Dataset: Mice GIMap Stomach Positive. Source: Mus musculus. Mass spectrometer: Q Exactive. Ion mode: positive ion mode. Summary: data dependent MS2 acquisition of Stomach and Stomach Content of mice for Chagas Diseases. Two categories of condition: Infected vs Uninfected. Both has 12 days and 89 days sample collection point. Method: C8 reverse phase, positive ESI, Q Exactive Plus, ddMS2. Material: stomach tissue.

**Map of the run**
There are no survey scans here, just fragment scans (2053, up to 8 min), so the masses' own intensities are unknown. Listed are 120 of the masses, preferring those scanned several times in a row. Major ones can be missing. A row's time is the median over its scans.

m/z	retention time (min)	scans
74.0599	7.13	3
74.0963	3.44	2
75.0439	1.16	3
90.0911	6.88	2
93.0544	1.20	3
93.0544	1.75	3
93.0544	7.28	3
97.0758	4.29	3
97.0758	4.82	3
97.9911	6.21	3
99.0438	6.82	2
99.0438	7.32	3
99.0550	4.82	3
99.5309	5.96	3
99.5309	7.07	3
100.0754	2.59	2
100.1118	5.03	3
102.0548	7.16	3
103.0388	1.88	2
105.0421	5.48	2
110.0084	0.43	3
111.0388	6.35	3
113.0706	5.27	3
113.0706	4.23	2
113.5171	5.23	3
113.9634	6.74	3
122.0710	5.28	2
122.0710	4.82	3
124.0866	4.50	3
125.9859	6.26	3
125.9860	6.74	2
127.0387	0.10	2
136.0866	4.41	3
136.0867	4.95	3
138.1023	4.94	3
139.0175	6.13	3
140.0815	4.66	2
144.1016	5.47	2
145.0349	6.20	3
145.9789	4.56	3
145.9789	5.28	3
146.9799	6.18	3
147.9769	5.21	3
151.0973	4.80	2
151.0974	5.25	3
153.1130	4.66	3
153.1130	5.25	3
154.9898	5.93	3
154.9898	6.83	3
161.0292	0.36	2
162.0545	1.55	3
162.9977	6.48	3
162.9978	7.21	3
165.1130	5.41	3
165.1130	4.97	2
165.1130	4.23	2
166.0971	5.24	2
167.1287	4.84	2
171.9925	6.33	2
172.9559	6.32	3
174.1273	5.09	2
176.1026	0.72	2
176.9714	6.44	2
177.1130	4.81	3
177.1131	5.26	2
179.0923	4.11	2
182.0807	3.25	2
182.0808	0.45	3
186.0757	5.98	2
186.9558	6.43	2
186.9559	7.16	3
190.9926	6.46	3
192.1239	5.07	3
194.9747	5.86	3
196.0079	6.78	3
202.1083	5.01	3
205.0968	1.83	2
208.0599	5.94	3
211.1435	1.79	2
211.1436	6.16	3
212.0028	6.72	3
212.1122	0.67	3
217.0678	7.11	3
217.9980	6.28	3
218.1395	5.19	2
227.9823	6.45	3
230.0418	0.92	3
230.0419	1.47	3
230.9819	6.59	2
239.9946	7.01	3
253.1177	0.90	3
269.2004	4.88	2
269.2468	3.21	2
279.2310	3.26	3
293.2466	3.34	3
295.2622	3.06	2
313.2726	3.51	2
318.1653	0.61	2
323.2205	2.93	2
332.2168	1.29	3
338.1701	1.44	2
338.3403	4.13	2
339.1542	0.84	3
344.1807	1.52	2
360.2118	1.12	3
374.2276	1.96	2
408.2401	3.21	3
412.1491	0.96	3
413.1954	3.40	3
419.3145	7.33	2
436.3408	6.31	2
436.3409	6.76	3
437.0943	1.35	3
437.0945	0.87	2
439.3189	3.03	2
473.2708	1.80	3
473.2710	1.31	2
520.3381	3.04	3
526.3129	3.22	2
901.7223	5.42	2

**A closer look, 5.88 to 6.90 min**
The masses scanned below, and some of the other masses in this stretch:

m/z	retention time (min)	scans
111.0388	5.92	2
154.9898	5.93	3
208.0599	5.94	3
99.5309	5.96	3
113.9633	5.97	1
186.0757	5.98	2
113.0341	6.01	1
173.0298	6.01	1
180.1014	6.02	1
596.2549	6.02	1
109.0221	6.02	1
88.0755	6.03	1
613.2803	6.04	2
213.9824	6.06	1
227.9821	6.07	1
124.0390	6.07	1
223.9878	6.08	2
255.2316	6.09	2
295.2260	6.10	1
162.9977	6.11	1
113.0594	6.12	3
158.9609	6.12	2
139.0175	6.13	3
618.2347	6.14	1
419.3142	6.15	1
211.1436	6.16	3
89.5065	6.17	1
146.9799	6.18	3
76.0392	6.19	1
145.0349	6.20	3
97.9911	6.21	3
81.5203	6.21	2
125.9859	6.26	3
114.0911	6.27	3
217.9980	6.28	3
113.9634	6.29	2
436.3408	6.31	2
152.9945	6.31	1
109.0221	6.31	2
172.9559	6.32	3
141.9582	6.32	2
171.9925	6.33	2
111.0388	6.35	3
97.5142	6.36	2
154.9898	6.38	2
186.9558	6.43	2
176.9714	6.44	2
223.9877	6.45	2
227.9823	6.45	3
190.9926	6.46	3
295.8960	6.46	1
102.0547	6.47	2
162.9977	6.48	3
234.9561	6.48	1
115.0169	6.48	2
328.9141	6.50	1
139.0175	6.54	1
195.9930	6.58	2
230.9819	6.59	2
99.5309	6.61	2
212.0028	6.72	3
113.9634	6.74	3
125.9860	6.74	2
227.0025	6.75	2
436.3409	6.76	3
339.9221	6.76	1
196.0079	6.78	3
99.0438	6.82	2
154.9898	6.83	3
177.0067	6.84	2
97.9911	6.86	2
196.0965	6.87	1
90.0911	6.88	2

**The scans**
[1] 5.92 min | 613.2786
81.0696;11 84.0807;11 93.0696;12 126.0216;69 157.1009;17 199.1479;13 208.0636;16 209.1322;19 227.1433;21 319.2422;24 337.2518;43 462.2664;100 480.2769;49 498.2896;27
Ion formula C26H49N2O10S2+; adduct and structure open. Class: Steroids and steroid derivatives.
Annotated peaks:
81.0696: C6H9+
84.0807: C5H10N+
93.0696: C7H9+
126.0216: C2H8NO3S+
157.1009: C12H13+
199.1479: C15H19+
208.0636: C7H14NO4S+
227.1433: C16H19O+
319.2422: C24H31+
498.2896: C23H48NO6S2+

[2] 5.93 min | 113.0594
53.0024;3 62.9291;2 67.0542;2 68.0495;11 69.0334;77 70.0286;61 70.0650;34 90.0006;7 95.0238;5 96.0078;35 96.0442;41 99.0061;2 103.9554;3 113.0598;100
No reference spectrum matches. No formula scored well. By mass alone: 70.0286 C3H4NO+, 69.0334 C4H5O+, 68.0495 C4H6N+.

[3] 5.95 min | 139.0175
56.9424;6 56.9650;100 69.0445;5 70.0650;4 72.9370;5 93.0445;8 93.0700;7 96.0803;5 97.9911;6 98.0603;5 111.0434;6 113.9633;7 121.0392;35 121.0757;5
Likely calcium adduct ion: CaC4H7N2O+.

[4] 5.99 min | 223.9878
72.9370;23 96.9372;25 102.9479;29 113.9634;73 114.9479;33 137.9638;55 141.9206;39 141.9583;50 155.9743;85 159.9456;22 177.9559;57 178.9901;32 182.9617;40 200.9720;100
Reads as inorganic or metal-containing ion.

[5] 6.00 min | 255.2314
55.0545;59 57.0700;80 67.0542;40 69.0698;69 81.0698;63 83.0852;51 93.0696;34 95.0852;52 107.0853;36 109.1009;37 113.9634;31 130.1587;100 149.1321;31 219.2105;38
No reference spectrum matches. No formula scored well. Losses from the precursor: 2 H2O to 219.2105. By mass alone: 109.1009 C8H13+, 95.0852 C7H11+, 83.0852 C6H11+, 81.0698 C6H9+, 69.0698 C5H9+, 67.0542 C5H7+, 57.0700 C4H9+, 55.0545 C4H7+.

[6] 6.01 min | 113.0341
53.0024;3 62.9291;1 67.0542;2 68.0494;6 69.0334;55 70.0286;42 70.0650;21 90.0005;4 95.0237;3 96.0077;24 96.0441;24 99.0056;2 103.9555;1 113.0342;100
Ion formula C4H5N2O2+; adduct and structure open.

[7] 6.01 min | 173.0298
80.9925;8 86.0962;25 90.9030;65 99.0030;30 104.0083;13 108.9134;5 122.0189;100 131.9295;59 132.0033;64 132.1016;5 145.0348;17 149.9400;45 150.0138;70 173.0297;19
Reads as inorganic or metal-containing ion. A better scan would help confirm this.

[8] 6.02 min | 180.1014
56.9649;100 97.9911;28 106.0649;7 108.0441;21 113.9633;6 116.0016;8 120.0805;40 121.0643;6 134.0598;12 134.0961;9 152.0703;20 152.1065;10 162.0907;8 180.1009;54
Ion formula C10H14NO2+; adduct and structure open. May be an in-source fragment.

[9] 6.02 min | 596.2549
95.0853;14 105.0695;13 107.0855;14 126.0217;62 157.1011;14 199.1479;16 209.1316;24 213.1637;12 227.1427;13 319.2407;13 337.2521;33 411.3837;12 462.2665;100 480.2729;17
Tentative composition C26H46NO10S2+. Class: Steroids and steroid derivatives.
Annotated peaks:
95.0853: C7H11+
105.0695: C8H9+
107.0855: C8H11+
126.0217: C2H8NO3S+
157.1011: C12H13+
199.1479: C15H19+
209.1316: C16H17+
213.1637: C16H21+
227.1427: C16H19O+
319.2407: C24H31+
337.2521: C24H33O+

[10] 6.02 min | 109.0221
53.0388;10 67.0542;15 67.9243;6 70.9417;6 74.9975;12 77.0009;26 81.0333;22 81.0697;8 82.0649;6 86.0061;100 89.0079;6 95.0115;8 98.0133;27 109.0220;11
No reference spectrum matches. No formula scored well.

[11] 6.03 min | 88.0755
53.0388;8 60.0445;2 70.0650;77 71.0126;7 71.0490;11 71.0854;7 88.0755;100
Likely formula C4H9NO ([M+H]+, ion C4H10NO+). A better scan would help confirm this.
Possible structures for C4H9NO [M+H]+ (probability):
2-(1-Aziridinyl)ethanol, OCCN1CC1 8%
pyrrolidin-3-ol, OC1CCNC1 4%
none of these 88%
Annotated peaks:
53.0388: C4H5+
70.0650: C4H8N+
71.0490: C4H7O+
88.0755: C4H10NO+ precursor

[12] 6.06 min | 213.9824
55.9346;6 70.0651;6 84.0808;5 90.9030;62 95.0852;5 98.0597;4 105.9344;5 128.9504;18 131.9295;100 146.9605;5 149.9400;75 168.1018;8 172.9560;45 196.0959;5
Reads as inorganic or metal-containing ion.

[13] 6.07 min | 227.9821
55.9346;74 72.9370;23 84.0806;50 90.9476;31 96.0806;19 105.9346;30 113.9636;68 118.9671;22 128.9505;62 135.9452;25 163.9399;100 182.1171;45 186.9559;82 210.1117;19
Reads as inorganic or metal-containing ion.

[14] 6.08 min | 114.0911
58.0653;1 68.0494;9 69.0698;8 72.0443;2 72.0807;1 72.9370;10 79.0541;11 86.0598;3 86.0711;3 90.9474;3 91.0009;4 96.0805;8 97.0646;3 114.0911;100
Likely formula C6H11NO ([M+H]+, ion C6H12NO+).
Possible structures (probability):
Caprolactam, OC1=NCCCCC1 as [M+H]+ 34%
Aminocaproic acid, NCCCCCC(=O)O as [M+H-H2O]+ 4%
none of these 62%
Annotated peaks:
58.0653: C3H8N+
68.0494: C4H6N+
69.0698: C5H9+
72.0443: C3H6NO+
72.0807: C4H10N+
79.0541: C6H7+
86.0598: C4H8NO+
96.0805: C6H10N+
97.0646: C6H9O+
114.0911: C6H12NO+ precursor

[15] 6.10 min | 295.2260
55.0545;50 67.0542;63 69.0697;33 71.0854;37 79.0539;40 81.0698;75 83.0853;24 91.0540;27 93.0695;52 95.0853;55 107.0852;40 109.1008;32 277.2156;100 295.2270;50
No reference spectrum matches. No formula scored well. Losses from the precursor: H2O to 277.2156. By mass alone: 109.1008 C8H13+, 107.0852 C8H11+, 95.0853 C7H11+, 93.0695 C7H9+, 91.0540 C7H7+, 83.0853 C6H11+, 81.0698 C6H9+, 79.0539 C6H7+, 71.0854 C5H11+, 69.0697 C5H9+, 67.0542 C5H7+, 55.0545 C4H7+. Commonly read as 91.0540 (benzyl or tropylium), though other structures fit.

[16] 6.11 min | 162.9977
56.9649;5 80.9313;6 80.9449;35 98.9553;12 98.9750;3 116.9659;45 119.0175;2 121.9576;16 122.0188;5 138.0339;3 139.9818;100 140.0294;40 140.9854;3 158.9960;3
Reads as inorganic or metal-containing ion. A better scan would help confirm this.

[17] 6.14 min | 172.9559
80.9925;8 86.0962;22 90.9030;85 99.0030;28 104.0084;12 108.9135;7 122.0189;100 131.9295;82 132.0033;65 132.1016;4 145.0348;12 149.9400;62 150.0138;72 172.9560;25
Reads as inorganic or metal-containing ion. A better scan would help confirm this.

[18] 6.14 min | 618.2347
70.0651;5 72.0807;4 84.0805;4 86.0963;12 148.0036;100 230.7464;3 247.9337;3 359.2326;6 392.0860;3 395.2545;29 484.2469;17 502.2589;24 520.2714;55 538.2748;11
Tentatively 3-Sulfocholyltaurine, CC(CCC(=O)NCCS(=O)(=O)O)C1CCC2C3C(O)CC4CC(OS(=O)(=O)O)CCC4(C)C3CC(O)C12C or a related isomer (C26H45NO10S2, [M+Na]+). Class: Steroids and steroid derivatives.
Possible structures for C26H45NO10S2 [M+Na]+ (probability):
3-Sulfocholyltaurine, CC(CCC(=O)NCCS(=O)(=O)O)C1CCC2C3C(O)CC4CC(OS(=O)(=O)O)CCC4(C)C3CC(O)C12C 14%
CC(CCC(=O)NCCS(=O)(=O)O)C1CCC2C3C(OS(=O)(=O)O)CC4CC(O)CCC4(C)C3CC(O)C12C 9%
CC(CCC(=O)NCCS(=O)(=O)O)C1CCC2C3C(OS(=O)(=O)O)C(O)C4CC(O)CCC4(C)C3CCC12C 7%
none of these 70%
Annotated peaks:
70.0651: C4H8N+
72.0807: C4H10N+
84.0805: C5H10N+
86.0963: C5H12N+
148.0036: C2H7NNaO3S+
502.2589: C25H42O8S+•
538.2748: C26H43NaO10+•

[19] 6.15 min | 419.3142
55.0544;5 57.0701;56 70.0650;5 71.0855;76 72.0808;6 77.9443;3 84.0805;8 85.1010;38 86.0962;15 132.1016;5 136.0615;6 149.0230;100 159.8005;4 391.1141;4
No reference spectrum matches. No formula scored well. By mass alone: 136.0615 C5H6N5+, 86.0962 C5H12N+, 85.1010 C6H13+, 84.0805 C5H10N+, 72.0808 C4H10N+, 71.0855 C5H11+, 57.0701 C4H9+.

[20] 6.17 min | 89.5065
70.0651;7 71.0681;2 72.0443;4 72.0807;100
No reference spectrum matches. No formula scored well.

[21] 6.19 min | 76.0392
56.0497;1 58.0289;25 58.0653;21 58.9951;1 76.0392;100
Likely formula C2H5NO2 ([M+H]+, ion C2H6NO2+). Class: Carboxylic acids and derivatives.
Possible structures for C2H5NO2 [M+H]+ (probability):
Glycine, NCC(=O)O 39%
2-hydroxyacetamide, NC(=O)CO 3%
none of these 58%
Annotated peaks:
58.0289: C2H4NO+
76.0392: C2H6NO2+ precursor

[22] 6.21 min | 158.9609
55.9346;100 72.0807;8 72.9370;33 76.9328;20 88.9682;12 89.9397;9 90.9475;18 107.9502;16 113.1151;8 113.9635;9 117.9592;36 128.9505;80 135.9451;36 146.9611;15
Reads as inorganic or metal-containing ion.

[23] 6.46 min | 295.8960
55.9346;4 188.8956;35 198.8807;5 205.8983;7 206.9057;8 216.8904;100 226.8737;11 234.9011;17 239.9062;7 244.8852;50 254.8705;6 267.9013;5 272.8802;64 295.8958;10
Reads as inorganic or metal-containing ion.

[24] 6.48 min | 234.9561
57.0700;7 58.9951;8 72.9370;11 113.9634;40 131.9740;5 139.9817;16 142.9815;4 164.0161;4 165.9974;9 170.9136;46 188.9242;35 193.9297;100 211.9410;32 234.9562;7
Reads as inorganic or metal-containing ion.

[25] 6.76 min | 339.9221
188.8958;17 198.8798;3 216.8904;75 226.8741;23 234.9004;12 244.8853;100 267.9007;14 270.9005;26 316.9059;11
Reads as inorganic or metal-containing ion.

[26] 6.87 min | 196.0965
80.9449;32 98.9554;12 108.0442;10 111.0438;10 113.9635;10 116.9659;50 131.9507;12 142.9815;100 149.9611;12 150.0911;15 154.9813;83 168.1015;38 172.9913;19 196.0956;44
Tentative composition C10H14NO3+. This ion alone may not settle the call. Some main peaks are unassigned, so the spectrum may be mixed.

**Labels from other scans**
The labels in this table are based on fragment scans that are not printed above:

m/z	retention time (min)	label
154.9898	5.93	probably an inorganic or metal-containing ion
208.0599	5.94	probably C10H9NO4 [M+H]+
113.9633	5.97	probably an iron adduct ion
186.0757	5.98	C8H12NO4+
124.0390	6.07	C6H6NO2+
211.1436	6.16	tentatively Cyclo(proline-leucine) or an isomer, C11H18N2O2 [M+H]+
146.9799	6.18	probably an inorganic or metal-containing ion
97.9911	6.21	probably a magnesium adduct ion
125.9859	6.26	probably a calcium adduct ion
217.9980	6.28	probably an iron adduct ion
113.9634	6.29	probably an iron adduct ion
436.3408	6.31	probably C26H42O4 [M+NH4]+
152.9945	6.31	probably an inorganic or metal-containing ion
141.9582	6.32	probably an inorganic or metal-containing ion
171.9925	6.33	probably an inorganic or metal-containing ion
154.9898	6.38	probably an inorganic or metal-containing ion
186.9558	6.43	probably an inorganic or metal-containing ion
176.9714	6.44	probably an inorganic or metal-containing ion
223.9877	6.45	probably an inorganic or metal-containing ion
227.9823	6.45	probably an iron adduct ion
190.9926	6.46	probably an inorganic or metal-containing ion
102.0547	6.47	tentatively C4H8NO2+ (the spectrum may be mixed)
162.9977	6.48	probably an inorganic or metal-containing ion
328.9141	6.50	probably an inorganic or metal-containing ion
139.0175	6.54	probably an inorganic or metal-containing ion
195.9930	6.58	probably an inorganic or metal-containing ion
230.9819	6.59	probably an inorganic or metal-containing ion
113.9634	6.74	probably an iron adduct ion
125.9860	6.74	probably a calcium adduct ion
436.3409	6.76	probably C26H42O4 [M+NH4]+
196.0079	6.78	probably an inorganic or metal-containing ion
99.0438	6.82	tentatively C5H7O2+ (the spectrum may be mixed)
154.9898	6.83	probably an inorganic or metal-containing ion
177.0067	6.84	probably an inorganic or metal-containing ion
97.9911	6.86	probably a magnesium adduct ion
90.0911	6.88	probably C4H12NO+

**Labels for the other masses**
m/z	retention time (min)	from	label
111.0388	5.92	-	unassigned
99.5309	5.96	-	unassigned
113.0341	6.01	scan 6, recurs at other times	probably C4H5N2O2+ (perhaps background, or a peak's tail)
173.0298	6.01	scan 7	probably an inorganic or metal-containing ion
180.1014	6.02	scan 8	probably C10H14NO2+
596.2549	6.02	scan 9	tentatively C26H46NO10S2+
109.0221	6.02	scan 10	unassigned
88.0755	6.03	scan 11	probably C4H9NO [M+H]+
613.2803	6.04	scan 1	C26H49N2O10S2+
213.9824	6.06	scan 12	probably an inorganic or metal-containing ion
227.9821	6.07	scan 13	probably an inorganic or metal-containing ion
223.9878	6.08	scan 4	probably an inorganic or metal-containing ion
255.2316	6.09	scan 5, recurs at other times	unassigned (perhaps background, or a peak's tail)
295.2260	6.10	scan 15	unassigned
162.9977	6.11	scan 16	probably an inorganic or metal-containing ion
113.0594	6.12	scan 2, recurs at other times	unassigned (perhaps background, or a peak's tail)
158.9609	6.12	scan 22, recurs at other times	probably an inorganic or metal-containing ion (perhaps background, or a peak's tail)
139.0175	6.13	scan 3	probably a calcium adduct ion
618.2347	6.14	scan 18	tentatively 3-Sulfocholyltaurine or an isomer, C26H45NO10S2 [M+Na]+
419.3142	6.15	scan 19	unassigned
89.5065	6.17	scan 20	unassigned
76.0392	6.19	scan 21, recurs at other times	probably C2H5NO2 [M+H]+ (perhaps background, or a peak's tail)
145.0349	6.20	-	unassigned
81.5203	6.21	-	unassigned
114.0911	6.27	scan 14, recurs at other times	probably C6H11NO [M+H]+ (perhaps background, or a peak's tail)
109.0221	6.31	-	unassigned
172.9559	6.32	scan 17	probably an inorganic or metal-containing ion
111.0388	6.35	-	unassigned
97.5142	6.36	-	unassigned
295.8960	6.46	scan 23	probably an inorganic or metal-containing ion
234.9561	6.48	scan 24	probably an inorganic or metal-containing ion
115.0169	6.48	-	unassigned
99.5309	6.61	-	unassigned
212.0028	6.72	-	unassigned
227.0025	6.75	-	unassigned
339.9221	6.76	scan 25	probably an inorganic or metal-containing ion
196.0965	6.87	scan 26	tentatively C10H14NO3+ (the spectrum may be mixed)